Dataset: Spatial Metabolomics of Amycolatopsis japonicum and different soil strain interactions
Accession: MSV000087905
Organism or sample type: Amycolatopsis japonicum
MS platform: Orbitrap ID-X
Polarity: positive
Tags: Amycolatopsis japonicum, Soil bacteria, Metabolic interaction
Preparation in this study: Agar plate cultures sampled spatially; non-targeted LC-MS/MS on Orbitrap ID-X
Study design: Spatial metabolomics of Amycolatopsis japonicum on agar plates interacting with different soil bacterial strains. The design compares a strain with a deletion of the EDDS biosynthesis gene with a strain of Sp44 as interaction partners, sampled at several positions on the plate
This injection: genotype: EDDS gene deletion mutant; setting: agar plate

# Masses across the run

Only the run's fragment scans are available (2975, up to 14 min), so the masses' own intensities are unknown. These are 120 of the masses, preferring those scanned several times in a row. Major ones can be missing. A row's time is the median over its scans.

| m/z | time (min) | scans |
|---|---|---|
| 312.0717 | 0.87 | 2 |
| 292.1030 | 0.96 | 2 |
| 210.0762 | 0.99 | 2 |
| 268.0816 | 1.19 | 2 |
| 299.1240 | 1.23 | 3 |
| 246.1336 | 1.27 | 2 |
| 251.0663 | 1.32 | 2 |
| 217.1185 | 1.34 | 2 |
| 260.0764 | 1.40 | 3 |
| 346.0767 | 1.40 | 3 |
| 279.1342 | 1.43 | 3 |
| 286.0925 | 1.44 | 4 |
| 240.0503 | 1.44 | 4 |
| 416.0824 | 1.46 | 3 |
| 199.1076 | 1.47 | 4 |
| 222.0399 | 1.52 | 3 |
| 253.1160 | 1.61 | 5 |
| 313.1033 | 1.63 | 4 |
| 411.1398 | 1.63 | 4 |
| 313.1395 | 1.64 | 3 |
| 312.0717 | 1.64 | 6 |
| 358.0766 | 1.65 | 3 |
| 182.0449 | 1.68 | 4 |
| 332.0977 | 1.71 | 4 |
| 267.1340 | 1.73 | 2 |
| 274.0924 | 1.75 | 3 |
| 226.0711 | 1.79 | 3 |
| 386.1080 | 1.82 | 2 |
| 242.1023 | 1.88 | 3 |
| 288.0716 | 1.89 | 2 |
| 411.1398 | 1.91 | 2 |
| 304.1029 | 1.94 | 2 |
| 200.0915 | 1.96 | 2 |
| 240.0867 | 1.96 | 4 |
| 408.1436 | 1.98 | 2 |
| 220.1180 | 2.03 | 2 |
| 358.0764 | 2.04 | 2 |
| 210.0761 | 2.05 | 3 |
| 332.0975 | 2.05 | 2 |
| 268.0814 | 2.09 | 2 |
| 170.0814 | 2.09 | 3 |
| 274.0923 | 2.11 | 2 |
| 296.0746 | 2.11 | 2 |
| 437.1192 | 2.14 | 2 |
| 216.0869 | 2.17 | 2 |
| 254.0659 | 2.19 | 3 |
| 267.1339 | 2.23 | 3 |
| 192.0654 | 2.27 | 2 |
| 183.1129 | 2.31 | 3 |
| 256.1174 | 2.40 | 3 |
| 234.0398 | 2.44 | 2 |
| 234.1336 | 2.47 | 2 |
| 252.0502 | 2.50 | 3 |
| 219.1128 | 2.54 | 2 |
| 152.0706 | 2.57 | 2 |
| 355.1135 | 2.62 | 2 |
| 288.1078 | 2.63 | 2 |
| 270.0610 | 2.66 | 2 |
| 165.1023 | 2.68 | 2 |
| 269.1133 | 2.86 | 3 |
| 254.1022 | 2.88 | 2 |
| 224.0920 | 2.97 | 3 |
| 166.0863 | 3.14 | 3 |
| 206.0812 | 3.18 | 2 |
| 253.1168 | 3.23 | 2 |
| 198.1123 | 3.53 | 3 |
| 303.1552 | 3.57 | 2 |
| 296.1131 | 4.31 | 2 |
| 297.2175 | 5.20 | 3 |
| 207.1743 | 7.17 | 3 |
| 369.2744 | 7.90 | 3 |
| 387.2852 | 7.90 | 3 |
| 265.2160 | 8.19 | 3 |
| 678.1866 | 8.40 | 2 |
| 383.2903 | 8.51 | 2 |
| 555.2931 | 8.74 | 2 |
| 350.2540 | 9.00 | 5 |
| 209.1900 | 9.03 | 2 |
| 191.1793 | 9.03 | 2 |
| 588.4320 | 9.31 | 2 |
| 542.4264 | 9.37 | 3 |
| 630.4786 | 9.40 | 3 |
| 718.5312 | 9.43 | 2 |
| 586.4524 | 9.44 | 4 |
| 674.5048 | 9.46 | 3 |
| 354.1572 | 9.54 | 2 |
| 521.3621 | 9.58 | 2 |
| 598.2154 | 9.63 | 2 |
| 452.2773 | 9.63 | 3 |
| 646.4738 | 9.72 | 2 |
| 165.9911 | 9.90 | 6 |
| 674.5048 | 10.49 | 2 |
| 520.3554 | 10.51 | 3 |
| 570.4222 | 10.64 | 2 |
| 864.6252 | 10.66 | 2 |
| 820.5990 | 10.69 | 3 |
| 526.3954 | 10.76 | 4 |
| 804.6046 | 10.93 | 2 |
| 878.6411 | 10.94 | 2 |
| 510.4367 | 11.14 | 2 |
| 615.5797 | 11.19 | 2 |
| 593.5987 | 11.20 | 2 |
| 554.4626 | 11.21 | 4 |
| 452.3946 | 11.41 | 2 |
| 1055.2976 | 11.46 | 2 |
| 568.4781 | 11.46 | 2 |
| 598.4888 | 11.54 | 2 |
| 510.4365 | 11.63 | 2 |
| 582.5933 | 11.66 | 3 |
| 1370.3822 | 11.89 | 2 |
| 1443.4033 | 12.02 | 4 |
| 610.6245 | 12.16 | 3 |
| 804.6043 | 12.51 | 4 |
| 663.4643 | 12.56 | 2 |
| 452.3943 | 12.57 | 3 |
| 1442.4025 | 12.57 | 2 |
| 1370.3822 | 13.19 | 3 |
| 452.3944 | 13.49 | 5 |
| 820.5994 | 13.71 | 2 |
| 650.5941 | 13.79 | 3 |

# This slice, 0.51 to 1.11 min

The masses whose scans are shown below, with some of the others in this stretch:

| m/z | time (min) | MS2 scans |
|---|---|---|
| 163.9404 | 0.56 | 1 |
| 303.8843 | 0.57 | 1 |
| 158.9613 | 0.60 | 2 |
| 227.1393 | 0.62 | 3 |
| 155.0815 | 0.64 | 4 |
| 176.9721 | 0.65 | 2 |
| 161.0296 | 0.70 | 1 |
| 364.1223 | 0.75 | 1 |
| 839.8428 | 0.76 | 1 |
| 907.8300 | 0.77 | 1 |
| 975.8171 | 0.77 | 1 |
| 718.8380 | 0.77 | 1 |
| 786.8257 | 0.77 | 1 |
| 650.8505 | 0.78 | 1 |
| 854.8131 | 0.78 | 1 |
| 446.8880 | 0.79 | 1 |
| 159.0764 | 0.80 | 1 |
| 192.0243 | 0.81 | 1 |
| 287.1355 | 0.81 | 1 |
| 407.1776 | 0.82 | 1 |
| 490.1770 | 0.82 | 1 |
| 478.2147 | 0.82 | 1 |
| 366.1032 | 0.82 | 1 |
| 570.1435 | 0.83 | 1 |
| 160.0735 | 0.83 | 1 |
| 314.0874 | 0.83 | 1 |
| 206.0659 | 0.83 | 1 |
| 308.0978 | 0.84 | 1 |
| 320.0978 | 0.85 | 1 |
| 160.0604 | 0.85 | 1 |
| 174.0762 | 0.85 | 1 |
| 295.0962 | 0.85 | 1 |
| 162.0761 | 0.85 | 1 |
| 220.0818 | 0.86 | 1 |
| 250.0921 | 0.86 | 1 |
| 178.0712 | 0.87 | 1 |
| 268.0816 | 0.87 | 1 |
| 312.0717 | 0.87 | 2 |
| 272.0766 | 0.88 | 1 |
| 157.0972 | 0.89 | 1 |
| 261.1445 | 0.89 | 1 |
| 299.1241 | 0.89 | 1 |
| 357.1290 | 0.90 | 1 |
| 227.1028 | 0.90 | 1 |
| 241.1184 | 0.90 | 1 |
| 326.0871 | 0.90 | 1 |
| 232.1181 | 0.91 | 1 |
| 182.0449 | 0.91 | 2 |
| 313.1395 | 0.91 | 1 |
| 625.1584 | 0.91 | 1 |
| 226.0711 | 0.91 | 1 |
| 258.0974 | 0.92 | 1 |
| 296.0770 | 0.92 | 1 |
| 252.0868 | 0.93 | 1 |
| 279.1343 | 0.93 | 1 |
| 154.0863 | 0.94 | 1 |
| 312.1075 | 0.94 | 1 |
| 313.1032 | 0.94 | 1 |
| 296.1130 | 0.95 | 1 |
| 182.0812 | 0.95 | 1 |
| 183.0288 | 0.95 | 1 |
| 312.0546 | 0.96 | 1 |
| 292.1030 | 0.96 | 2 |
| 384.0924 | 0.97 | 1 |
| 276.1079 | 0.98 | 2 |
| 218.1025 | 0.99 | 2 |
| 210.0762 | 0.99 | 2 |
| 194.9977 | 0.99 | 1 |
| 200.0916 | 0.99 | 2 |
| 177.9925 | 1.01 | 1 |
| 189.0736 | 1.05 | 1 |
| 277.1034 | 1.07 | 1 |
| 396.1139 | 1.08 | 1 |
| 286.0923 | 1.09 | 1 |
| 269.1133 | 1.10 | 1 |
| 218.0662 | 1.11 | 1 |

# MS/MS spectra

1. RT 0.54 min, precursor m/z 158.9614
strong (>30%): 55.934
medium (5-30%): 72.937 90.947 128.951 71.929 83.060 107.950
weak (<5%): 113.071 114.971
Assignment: Reads as salt cluster ion.

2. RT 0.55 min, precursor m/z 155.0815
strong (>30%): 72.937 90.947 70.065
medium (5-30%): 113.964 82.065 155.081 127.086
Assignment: Tentative composition C7H11N2O2+. Some main peaks are unassigned, so the spectrum may be mixed.

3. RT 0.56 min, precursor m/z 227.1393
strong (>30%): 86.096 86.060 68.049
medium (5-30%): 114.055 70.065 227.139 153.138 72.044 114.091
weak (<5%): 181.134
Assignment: [M+H]+ of C11H18N2O3. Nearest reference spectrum cyclo(L-Leu-L-4-Hyp), O=C1C(CC(C)C)NC(=O)C2CC(O)CN12; the fit is partial, so an isomer is as likely. Class: Carboxylic acids and derivatives.
Peak assignments: 227.139 precursor; 181.134 C10H17N2O+ (CH2O2 lost); 153.138 C9H17N2+ (C2H2O3 lost); 114.091 C6H12NO+; 114.055 C5H8NO2+; 86.096 C5H12N+; 86.060 C4H8NO+; 72.044 C3H6NO+; 70.065 C4H8N+; 68.049 C4H6N+

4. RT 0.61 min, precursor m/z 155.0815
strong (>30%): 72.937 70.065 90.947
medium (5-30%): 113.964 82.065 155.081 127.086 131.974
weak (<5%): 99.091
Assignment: Tentative composition C7H11N2O2+. Some main peaks are unassigned, so the spectrum may be mixed.

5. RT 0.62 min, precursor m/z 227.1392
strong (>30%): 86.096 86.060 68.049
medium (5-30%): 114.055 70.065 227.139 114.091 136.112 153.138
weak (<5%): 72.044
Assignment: [M+H]+ of C11H18N2O3. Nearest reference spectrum cyclo(L-Leu-L-4-Hyp), CC(C)CC1NC(=O)C2CC(O)CN2C1=O; the fit is partial, so an isomer is as likely. Belongs to Organic acids and derivatives > Carboxylic acids and derivatives.
Peak assignments: 227.139 precursor; 153.138 C9H17N2+ (C2H2O3 lost); 136.112 C9H14N+ (C2H5NO3 lost); 114.091 C6H12NO+; 114.055 C5H8NO2+; 86.096 C5H12N+; 86.060 C4H8NO+; 72.044 C3H6NO+; 70.065 C4H8N+; 68.049 C4H6N+

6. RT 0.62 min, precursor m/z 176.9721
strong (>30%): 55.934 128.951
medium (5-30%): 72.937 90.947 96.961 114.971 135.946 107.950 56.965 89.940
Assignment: Reads as inorganic or metal-containing ion.

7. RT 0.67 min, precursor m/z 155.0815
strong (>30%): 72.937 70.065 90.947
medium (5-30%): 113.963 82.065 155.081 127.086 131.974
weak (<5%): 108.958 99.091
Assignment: Tentative composition C7H11N2O2+. Some main peaks are unassigned, so the spectrum may be mixed.

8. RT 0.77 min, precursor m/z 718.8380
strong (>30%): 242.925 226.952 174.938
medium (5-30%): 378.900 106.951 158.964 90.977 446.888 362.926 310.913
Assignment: Likely salt cluster ion: C10H10O20Na10K+.

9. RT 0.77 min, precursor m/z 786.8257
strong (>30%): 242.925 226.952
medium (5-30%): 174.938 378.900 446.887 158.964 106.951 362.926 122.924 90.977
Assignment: Likely salt cluster ion: C11H7O18F6Na9K+.

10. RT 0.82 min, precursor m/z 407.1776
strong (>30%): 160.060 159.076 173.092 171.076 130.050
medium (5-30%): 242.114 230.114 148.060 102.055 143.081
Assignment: Ion C15H27N4O9+, likely [M+H]+ of C15H26N4O9; structure open. Likely class: Carboxylic acids and derivatives.
Possible structures for C15H26N4O9 [M+H]+ (probability): CNC(=O)CN(CCN(CCN(CC(=O)O)CC(=O)O)CC(=O)O)CC(=O)O, p=0.11; something else, p=0.89
Peak assignments: 242.114 C10H16N3O4+; 230.114 C9H16N3O4+; 173.092 C7H13N2O3+; 171.076 C7H11N2O3+; 160.060 C6H10NO4+; 159.076 C6H11N2O3+; 148.060 C5H10NO4+; 143.081 C6H11N2O2+; 130.050 C5H8NO3+; 102.055 C4H8NO2+

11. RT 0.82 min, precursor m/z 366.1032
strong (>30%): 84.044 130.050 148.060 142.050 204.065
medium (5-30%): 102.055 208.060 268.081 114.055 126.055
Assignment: The ion is C13H20NO11+. Likely class: Carboxylic acids and derivatives.
Peak assignments: 268.081 C12H14NO6+; 208.060 C10H10NO4+; 204.065 C11H10NO3+; 148.060 C5H10NO4+; 142.050 C6H8NO3+; 130.050 C5H8NO3+; 126.055 C6H8NO2+; 114.055 C5H8NO2+; 102.055 C4H8NO2+; 84.044 C4H6NO+

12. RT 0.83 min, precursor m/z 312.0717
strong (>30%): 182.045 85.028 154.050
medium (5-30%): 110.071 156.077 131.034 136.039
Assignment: Tentative composition C13H14NO8+.
Peak assignments: 182.045 C8H8NO4+; 154.050 C7H8NO3+; 136.039 C7H6NO2+; 131.034 C5H7O4+; 85.028 C4H5O2+

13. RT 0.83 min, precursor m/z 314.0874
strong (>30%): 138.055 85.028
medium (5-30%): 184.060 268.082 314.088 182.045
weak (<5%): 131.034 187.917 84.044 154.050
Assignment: Ion C13H16NO8+, likely [M+H]+ of C13H15NO8; structure open.
Peak assignments: 314.088 precursor; 268.082 C12H14NO6+ (CH2O2 lost); 184.060 C8H10NO4+; 182.045 C8H8NO4+; 154.050 C7H8NO3+; 138.055 C7H8NO2+; 131.034 C5H7O4+; 85.028 C4H5O2+; 84.044 C4H6NO+

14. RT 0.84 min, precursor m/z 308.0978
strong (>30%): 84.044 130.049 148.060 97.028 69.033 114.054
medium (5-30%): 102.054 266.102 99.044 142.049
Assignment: The ion is C11H18NO9+. Likely class: Carboxylic acids and derivatives.
Peak assignments: 148.060 C5H10NO4+; 142.049 C6H8NO3+; 130.049 C5H8NO3+; 114.054 C5H8NO2+; 102.054 C4H8NO2+; 99.044 C5H7O2+; 97.028 C5H5O2+; 84.044 C4H6NO+; 69.033 C4H5O+

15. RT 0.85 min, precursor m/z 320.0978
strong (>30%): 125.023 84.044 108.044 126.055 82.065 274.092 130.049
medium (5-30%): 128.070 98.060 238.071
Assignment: The ion is C12H18NO9+. Likely class: Carboxylic acids and derivatives.
Peak assignments: 274.092 C11H16NO7+ (CH2O2 lost); 238.071 C11H12NO5+; 130.049 C5H8NO3+; 128.070 C6H10NO2+; 126.055 C6H8NO2+; 125.023 C6H5O3+; 108.044 C6H6NO+; 98.060 C5H8NO+; 84.044 C4H6NO+; 82.065 C5H8N+

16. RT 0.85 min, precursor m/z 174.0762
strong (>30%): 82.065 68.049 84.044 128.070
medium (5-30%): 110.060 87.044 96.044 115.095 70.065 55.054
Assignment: The ion is C7H12NO4+. Likely class: Carboxylic acids and derivatives.
Possible structures (probability): 2-(ethenylamino)pentanedioic acid, C=CNC(CCC(=O)O)C(=O)O as [M+H]+, p=0.06; 2-(1-hydroxyethylamino)pentanedioic acid, CC(O)NC(CCC(=O)O)C(=O)O as [M+H-H2O]+, p=0.04; something else, p=0.90
Peak assignments: 128.070 C6H10NO2+ (CH2O2 lost); 110.060 C6H8NO+ (CH2O2 + H2O lost); 96.044 C5H6NO+ (C2H6O3 lost); 87.044 C4H7O2+ (C3H5NO2 lost); 84.044 C4H6NO+ (C3H6O3 lost); 82.065 C5H8N+ (C2H4O4 lost); 70.065 C4H8N+; 68.049 C4H6N+; 55.054 C4H7+

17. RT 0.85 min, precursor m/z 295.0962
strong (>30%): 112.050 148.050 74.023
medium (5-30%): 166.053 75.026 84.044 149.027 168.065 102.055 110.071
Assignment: The ion at 148.050 would be the monomer if this is a proton-bound dimer. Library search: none. No formula scored well. Precursor loses C5H7NO3 to 166.053. Low-mass fragments fit 112.050 C4H6N3O+, 110.071 C5H8N3+, 102.055 C4H8NO2+, 84.044 C4H6NO+, 74.023 C2H4NO2+.

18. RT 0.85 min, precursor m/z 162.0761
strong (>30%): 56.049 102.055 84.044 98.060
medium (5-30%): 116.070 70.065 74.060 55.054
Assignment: Ion C6H12NO4+, likely [M+H]+ of C6H11NO4; structure open. Likely class: Carboxylic acids and derivatives.
Peak assignments: 116.070 C5H10NO2+ (CH2O2 lost); 102.055 C4H8NO2+ (C2H4O2 lost); 98.060 C5H8NO+ (CH2O2 + H2O lost); 84.044 C4H6NO+ (C2H6O3 lost); 74.060 C3H8NO+ (C3H4O3 lost); 70.065 C4H8N+ (C2H4O4 lost); 56.049 C3H6N+; 55.054 C4H7+

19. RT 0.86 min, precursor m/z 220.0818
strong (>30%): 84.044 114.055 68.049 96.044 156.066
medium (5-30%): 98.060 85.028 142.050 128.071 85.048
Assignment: Ion C8H14NO6+, likely [M+H]+ of C8H13NO6; structure open. Likely class: Carboxylic acids and derivatives.
Possible structures for C8H13NO6 [M+H]+ (probability): 2-[(2-methoxyacetyl)amino]pentanedioic acid, COCC(=O)NC(CCC(=O)O)C(=O)O, p=0.37; something else, p=0.63
Peak assignments: 156.066 C7H10NO3+ (CH2O2 + H2O lost); 142.050 C6H8NO3+ (C2H6O3 lost); 128.071 C6H10NO2+ (C2H4O4 lost); 114.055 C5H8NO2+; 98.060 C5H8NO+; 96.044 C5H6NO+; 85.028 C4H5O2+; 84.044 C4H6NO+; 68.049 C4H6N+

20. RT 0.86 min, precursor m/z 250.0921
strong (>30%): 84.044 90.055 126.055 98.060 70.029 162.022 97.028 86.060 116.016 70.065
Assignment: Tentatively CC(O)C(NC(CCC(=O)O)C(=O)O)C(=O)O or a related isomer (C9H15NO7, [M+H]+).
Possible structures for C9H15NO7 [M+H]+ (probability): CC(O)C(NC(CCC(=O)O)C(=O)O)C(=O)O, p=0.26; CC(N=CC1(O)OCC(O)C(O)C1O)C(=O)O, p=0.04; something else, p=0.70
Peak assignments: 126.055 C6H8NO2+; 98.060 C5H8NO+; 97.028 C5H5O2+; 90.055 C3H8NO2+; 86.060 C4H8NO+; 84.044 C4H6NO+; 70.065 C4H8N+; 70.029 C3H4NO+

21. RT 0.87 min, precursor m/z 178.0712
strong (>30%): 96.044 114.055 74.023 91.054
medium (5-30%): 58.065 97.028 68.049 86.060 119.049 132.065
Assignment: The ion is C6H12NO5+. Likely class: Carboxylic acids and derivatives.
Peak assignments: 132.065 C5H10NO3+ (CH2O2 lost); 114.055 C5H8NO2+ (CH2O2 + H2O lost); 97.028 C5H5O2+; 96.044 C5H6NO+; 86.060 C4H8NO+ (C2H4O4 lost); 74.023 C2H4NO2+; 68.049 C4H6N+; 58.065 C3H8N+

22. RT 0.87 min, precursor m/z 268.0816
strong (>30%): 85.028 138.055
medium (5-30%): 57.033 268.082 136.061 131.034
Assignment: Tentative composition C12H14NO6+.
Peak assignments: 268.082 precursor; 138.055 C7H8NO2+; 131.034 C5H7O4+; 85.028 C4H5O2+; 57.033 C3H5O+

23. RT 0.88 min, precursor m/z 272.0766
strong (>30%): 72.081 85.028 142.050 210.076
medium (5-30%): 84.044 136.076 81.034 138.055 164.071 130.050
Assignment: Tentative composition C11H14NO7+. Likely class: Carboxylic acids and derivatives.
Peak assignments: 210.076 C10H12NO4+ (CH2O3 lost); 164.071 C9H10NO2+; 142.050 C6H8NO3+; 138.055 C7H8NO2+; 136.076 C8H10NO+; 130.050 C5H8NO3+; 85.028 C4H5O2+; 84.044 C4H6NO+; 81.034 C5H5O+; 72.081 C4H10N+

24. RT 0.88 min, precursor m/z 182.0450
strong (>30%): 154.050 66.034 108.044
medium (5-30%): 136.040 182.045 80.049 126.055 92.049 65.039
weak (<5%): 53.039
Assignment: The ion is C8H8NO4+. Likely class: Pyridines and derivatives.
Peak assignments: 182.045 precursor; 154.050 C7H8NO3+ (CO lost); 136.040 C7H6NO2+ (CH2O2 lost); 126.055 C6H8NO2+ (C2O2 lost); 108.044 C6H6NO+ (C2H2O3 lost); 92.049 C6H6N+ (C2H2O4 lost); 80.049 C5H6N+; 66.034 C4H4N+; 65.039 C5H5+; 53.039 C4H5+

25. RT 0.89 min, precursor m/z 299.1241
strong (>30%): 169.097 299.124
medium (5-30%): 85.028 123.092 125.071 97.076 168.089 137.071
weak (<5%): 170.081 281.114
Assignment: The ion is C13H19N2O6+. Likely class: Carboxylic acids and derivatives.
Peak assignments: 299.124 precursor; 281.114 C13H17N2O5+ (H2O lost); 170.081 C8H12NO3+; 169.097 C8H13N2O2+; 137.071 C7H9N2O+; 125.071 C6H9N2O+; 123.092 C7H11N2+; 97.076 C5H9N2+; 85.028 C4H5O2+

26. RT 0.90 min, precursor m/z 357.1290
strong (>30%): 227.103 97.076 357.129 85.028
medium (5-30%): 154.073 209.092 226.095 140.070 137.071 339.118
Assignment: Formula only (level 4): C15H20N2O8, [M+H]+.
Peak assignments: 357.129 precursor; 339.118 C15H19N2O7+ (H2O lost); 227.103 C10H15N2O4+; 226.095 C10H14N2O4+•; 209.092 C10H13N2O3+; 154.073 C7H10N2O2+•; 140.070 C7H10NO2+; 137.071 C7H9N2O+; 97.076 C5H9N2+; 85.028 C4H5O2+

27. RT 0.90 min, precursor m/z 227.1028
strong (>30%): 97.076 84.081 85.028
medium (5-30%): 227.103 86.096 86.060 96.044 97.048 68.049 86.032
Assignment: The ion is C10H15N2O4+.
Peak assignments: 227.103 precursor; 97.076 C5H9N2+; 96.044 C5H6NO+; 86.096 C5H12N+; 86.060 C4H8NO+; 85.028 C4H5O2+; 84.081 C5H10N+; 68.049 C4H6N+

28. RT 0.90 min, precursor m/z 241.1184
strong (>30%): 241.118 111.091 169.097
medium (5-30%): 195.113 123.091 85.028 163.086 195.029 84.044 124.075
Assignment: The ion is C11H17N2O4+.
Peak assignments: 241.118 precursor; 195.113 C10H15N2O2+ (CH2O2 lost); 169.097 C8H13N2O2+ (C3H4O2 lost); 163.086 C9H11N2O+ (C2H6O3 lost); 124.075 C7H10NO+; 123.091 C7H11N2+; 111.091 C6H11N2+; 85.028 C4H5O2+; 84.044 C4H6NO+

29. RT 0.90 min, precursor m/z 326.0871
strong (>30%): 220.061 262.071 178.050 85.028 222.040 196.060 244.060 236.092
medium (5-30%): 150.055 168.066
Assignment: Ion C14H16NO8+, likely [M+H]+ of C14H15NO8; structure open.
Peak assignments: 262.071 C13H12NO5+ (CH2O2 + H2O lost); 244.060 C13H10NO4+; 236.092 C12H14NO4+ (C2H2O4 lost); 222.040 C10H8NO5+; 220.061 C11H10NO4+; 196.060 C9H10NO4+; 178.050 C9H8NO3+; 168.066 C8H10NO3+; 150.055 C8H8NO2+; 85.028 C4H5O2+

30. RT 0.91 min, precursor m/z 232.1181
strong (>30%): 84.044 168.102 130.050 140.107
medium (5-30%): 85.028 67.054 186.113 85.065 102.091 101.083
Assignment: Ion C10H18NO5+, likely [M+H]+ of C10H17NO5; structure open. Likely class: Carboxylic acids and derivatives.
Peak assignments: 186.113 C9H16NO3+ (CH2O2 lost); 168.102 C9H14NO2+ (CH2O2 + H2O lost); 140.107 C8H14NO+ (C2H4O4 lost); 130.050 C5H8NO3+; 102.091 C5H12NO+; 85.065 C5H9O+; 85.028 C4H5O2+; 84.044 C4H6NO+; 67.054 C5H7+

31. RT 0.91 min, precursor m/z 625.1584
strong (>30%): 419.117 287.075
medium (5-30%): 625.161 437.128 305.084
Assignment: Ion C22H34NaO19+, likely [M+Na]+ of C22H34O19; structure open. Likely class: Organooxygen compounds.
Possible structures for C22H34O19 [M+Na]+ (probability): Ribocitrin, O=C(O)CCC(CC(=O)O)(OC1OC(CO)C(OC2OC(CO)C(O)C2OC2OC(CO)C(O)C2O)C1O)C(=O)O, p=0.46; O=C(O)CCC(CC(=O)O)(OC1OC(CO)C(OC2OC(CO)C(O)C2O)C1OC1OC(CO)C(O)C1O)C(=O)O, p=0.18; something else, p=0.36
Peak assignments: 625.161 precursor; 437.128 C17H25O13+; 419.117 C17H23O12+; 305.084 C10H18NaO9+

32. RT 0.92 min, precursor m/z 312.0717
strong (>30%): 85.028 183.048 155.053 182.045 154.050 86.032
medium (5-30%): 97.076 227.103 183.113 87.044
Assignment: Tentative composition C13H14NO8+.

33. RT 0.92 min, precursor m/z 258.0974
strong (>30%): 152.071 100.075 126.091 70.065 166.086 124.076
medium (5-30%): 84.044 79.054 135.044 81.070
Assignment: The ion is C11H16NO6+.
Peak assignments: 166.086 C9H12NO2+ (C2H4O4 lost); 152.071 C8H10NO2+; 135.044 C8H7O2+; 126.091 C7H12NO+; 124.076 C7H10NO+; 100.075 C5H10NO+; 84.044 C4H6NO+; 81.070 C6H9+; 79.054 C6H7+; 70.065 C4H8N+

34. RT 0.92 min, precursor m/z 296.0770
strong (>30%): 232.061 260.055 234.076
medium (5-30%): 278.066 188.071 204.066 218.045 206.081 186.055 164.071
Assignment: Ion C13H14NO7+, likely [M+H]+ of C13H13NO7; structure open.
Peak assignments: 278.066 C13H12NO6+ (H2O lost); 260.055 C13H10NO5+ (2 H2O lost); 234.076 C12H12NO4+ (CH2O3 lost); 232.061 C12H10NO4+ (CH2O2 + H2O lost); 218.045 C11H8NO4+ (C2H6O3 lost); 206.081 C11H12NO3+ (C2H2O4 lost); 204.066 C11H10NO3+ (C2H4O4 lost); 188.071 C11H10NO2+; 186.055 C11H8NO2+; 164.071 C9H10NO2+

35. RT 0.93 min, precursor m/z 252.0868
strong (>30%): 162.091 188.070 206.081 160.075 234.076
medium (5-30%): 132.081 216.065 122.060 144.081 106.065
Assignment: Ion C12H14NO5+, likely [M+H]+ of C12H13NO5; structure open.
Peak assignments: 234.076 C12H12NO4+ (H2O lost); 216.065 C12H10NO3+ (2 H2O lost); 206.081 C11H12NO3+ (CH2O2 lost); 188.070 C11H10NO2+ (CH2O2 + H2O lost); 162.091 C10H12NO+ (C2H2O4 lost); 160.075 C10H10NO+ (C2H4O4 lost); 144.081 C10H10N+; 132.081 C9H10N+; 122.060 C7H8NO+; 106.065 C7H8N+

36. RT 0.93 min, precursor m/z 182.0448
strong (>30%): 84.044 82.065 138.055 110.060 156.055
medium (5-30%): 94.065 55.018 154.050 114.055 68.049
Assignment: The ion is C8H8NO4+.
Peak assignments: 154.050 C7H8NO3+ (CO lost); 138.055 C7H8NO2+ (CO2 lost); 110.060 C6H8NO+ (C2O3 lost); 94.065 C6H8N+ (C2O4 lost); 84.044 C4H6NO+ (C4H2O3 lost); 82.065 C5H8N+ (C3O4 lost); 68.049 C4H6N+; 55.018 C3H3O+

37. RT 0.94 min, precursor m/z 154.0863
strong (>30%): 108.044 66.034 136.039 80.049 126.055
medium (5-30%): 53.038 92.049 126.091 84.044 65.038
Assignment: The ion is C8H12NO2+.
Peak assignments: 126.091 C7H12NO+ (CO lost); 126.055 C6H8NO2+ (C2H4 lost); 108.044 C6H6NO+ (C2H6O lost); 92.049 C6H6N+ (C2H6O2 lost); 84.044 C4H6NO+ (C4H6O lost); 80.049 C5H6N+ (C3H6O2 lost); 66.034 C4H4N+ (C4H8O2 lost); 65.038 C5H5+ (C3H7NO2 lost); 53.038 C4H5+

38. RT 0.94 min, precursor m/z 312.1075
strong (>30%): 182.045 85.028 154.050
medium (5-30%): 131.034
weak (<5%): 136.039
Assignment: Ion C14H18NO7+, likely [M+H]+ of C14H17NO7; structure open.
Peak assignments: 182.045 C8H8NO4+; 154.050 C7H8NO3+; 136.039 C7H6NO2+; 131.034 C5H7O4+; 85.028 C4H5O2+

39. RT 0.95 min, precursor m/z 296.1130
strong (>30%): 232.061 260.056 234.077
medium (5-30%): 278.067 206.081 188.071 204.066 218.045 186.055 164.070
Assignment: Ion C14H18NO6+, likely [M+H]+ of C14H17NO6; structure open.
Possible structures for C14H17NO6 [M+H]+ (probability): 2-[[(1R)-1-carboxy-2-phenylethyl]amino]pentanedioic acid, O=C(O)CCC(NC(Cc1ccccc1)C(=O)O)C(=O)O, p=0.35; something else, p=0.65
Peak assignments: 234.077 C12H12NO4+ (C2H6O2 lost); 232.061 C12H10NO4+; 218.045 C11H8NO4+; 206.081 C11H12NO3+ (C3H6O3 lost); 204.066 C11H10NO3+ (C3H8O3 lost); 188.071 C11H10NO2+; 186.055 C11H8NO2+; 164.070 C9H10NO2+

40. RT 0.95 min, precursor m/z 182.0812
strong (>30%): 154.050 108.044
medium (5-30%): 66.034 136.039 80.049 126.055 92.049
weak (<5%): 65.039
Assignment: Ion C9H12NO3+, likely [M+H]+ of C9H11NO3; structure open. Likely class: Pyridines and derivatives.
Peak assignments: 154.050 C7H8NO3+ (C2H4 lost); 136.039 C7H6NO2+ (C2H6O lost); 126.055 C6H8NO2+ (C3H4O lost); 108.044 C6H6NO+ (C3H6O2 lost); 92.049 C6H6N+ (C3H6O3 lost); 80.049 C5H6N+; 66.034 C4H4N+; 65.039 C5H5+

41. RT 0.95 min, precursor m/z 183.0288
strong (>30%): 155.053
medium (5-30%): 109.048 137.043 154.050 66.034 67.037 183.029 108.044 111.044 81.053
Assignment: Tentative composition C8H7O5+. Some main peaks are unassigned, so the spectrum may be mixed.

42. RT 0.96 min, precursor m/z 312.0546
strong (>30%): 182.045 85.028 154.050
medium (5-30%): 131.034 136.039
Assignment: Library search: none. Candidate ion formulas, none certain: C13H14NO6S+, score 0.36. Low-mass fragments fit 154.050 C7H8NO3+, 131.034 C5H7O4+, 85.028 C4H5O2+.

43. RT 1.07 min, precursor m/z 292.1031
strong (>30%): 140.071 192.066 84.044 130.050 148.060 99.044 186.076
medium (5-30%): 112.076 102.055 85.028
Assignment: The ion is C11H18NO8+. Likely class: Carboxylic acids and derivatives.
Peak assignments: 192.066 C10H10NO3+; 186.076 C8H12NO4+; 148.060 C5H10NO4+; 140.071 C7H10NO2+; 130.050 C5H8NO3+; 112.076 C6H10NO+; 102.055 C4H8NO2+; 99.044 C5H7O2+; 85.028 C4H5O2+; 84.044 C4H6NO+

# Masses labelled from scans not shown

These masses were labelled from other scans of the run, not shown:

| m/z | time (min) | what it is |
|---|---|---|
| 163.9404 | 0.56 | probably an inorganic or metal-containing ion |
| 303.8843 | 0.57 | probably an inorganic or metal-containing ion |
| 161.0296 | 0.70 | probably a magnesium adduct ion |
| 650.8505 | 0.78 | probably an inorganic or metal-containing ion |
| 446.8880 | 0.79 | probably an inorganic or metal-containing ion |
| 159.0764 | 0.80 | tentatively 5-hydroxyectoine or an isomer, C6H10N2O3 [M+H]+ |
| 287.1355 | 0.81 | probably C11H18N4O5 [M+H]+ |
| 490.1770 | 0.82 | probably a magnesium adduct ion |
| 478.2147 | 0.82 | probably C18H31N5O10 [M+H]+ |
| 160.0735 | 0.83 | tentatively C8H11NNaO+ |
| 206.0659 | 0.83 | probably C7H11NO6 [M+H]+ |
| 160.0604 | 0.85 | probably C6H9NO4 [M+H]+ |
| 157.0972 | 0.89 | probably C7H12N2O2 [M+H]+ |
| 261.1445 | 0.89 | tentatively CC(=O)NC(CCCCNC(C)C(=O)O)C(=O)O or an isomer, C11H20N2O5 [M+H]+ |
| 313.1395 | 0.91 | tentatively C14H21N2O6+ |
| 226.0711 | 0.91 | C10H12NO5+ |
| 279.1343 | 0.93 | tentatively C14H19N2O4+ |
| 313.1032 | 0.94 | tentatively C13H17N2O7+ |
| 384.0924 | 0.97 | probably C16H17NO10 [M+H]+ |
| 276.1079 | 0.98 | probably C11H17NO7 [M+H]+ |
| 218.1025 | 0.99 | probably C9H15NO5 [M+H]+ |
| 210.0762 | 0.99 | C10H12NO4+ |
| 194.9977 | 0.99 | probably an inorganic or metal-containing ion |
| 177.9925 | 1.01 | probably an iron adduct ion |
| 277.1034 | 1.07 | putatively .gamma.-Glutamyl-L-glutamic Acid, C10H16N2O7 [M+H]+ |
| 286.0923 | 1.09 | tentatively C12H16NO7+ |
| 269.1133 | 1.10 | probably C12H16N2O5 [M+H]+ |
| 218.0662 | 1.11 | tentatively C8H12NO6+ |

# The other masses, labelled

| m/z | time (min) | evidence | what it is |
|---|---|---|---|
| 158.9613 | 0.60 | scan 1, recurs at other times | probably a salt cluster ion (perhaps background, or a peak's tail) |
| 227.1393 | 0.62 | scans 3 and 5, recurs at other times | tentatively cyclo(L-Leu-L-4-Hyp) or an isomer, C11H18N2O3 [M+H]+ (perhaps background, or a peak's tail) |
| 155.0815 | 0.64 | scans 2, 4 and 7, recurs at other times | tentatively C7H11N2O2+ (the spectrum may be mixed) (perhaps background, or a peak's tail) |
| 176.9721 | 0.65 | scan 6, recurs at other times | probably an inorganic or metal-containing ion (perhaps background, or a peak's tail) |
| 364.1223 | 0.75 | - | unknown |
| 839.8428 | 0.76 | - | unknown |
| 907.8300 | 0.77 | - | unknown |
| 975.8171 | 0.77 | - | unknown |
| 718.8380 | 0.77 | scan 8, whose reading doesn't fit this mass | unknown |
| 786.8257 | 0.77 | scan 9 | probably a salt cluster ion |
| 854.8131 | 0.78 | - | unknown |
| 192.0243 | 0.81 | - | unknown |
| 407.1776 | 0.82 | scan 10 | probably C15H26N4O9 [M+H]+ |
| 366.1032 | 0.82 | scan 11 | C13H20NO11+ |
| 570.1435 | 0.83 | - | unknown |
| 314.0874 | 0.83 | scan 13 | probably C13H15NO8 [M+H]+ |
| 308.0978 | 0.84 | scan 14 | C11H18NO9+ |
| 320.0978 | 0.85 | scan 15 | C12H18NO9+ |
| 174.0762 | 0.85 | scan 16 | C7H12NO4+ |
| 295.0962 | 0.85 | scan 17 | unknown |
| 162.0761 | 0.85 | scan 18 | probably C6H11NO4 [M+H]+ |
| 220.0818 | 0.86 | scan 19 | probably C8H13NO6 [M+H]+ |
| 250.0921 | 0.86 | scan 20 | tentatively CC(O)C(NC(CCC(=O)O)C(=O)O)C(=O)O or an isomer, C9H15NO7 [M+H]+ |
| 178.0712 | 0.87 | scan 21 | C6H12NO5+ |
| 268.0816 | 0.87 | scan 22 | tentatively C12H14NO6+ |
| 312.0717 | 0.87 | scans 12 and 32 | tentatively C13H14NO8+ |
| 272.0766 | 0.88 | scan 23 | tentatively C11H14NO7+ |
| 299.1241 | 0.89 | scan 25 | C13H19N2O6+ |
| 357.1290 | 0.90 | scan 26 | probably C15H20N2O8 [M+H]+ |
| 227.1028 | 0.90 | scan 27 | C10H15N2O4+ |
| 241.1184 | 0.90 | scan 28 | C11H17N2O4+ |
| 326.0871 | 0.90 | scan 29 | probably C14H15NO8 [M+H]+ |
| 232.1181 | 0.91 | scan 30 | probably C10H17NO5 [M+H]+ |
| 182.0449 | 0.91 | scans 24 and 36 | C8H8NO4+ |
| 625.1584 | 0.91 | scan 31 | probably C22H34O19 [M+Na]+ |
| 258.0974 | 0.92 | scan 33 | C11H16NO6+ |
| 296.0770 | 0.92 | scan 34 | probably C13H13NO7 [M+H]+ |
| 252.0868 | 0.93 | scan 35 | probably C12H13NO5 [M+H]+ |
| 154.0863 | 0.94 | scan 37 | C8H12NO2+ |
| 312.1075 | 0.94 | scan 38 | probably C14H17NO7 [M+H]+ |
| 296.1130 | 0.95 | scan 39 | probably C14H17NO6 [M+H]+ |
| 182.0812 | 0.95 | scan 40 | probably C9H11NO3 [M+H]+ |
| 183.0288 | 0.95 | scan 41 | tentatively C8H7O5+ (the spectrum may be mixed) |
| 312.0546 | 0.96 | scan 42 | unknown |
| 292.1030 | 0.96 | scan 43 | C11H18NO8+ |
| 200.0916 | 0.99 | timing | probably [M+H-H2O]+ of the molecule that gives 218.1025 (C9H15NO5) |
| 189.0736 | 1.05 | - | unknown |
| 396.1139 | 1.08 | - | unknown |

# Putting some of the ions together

- At 0.99 min, 2 masses probably come from one molecule, C9H15NO5: 218.1025 [M+H]+ and 200.0916 [M+H-H2O]+.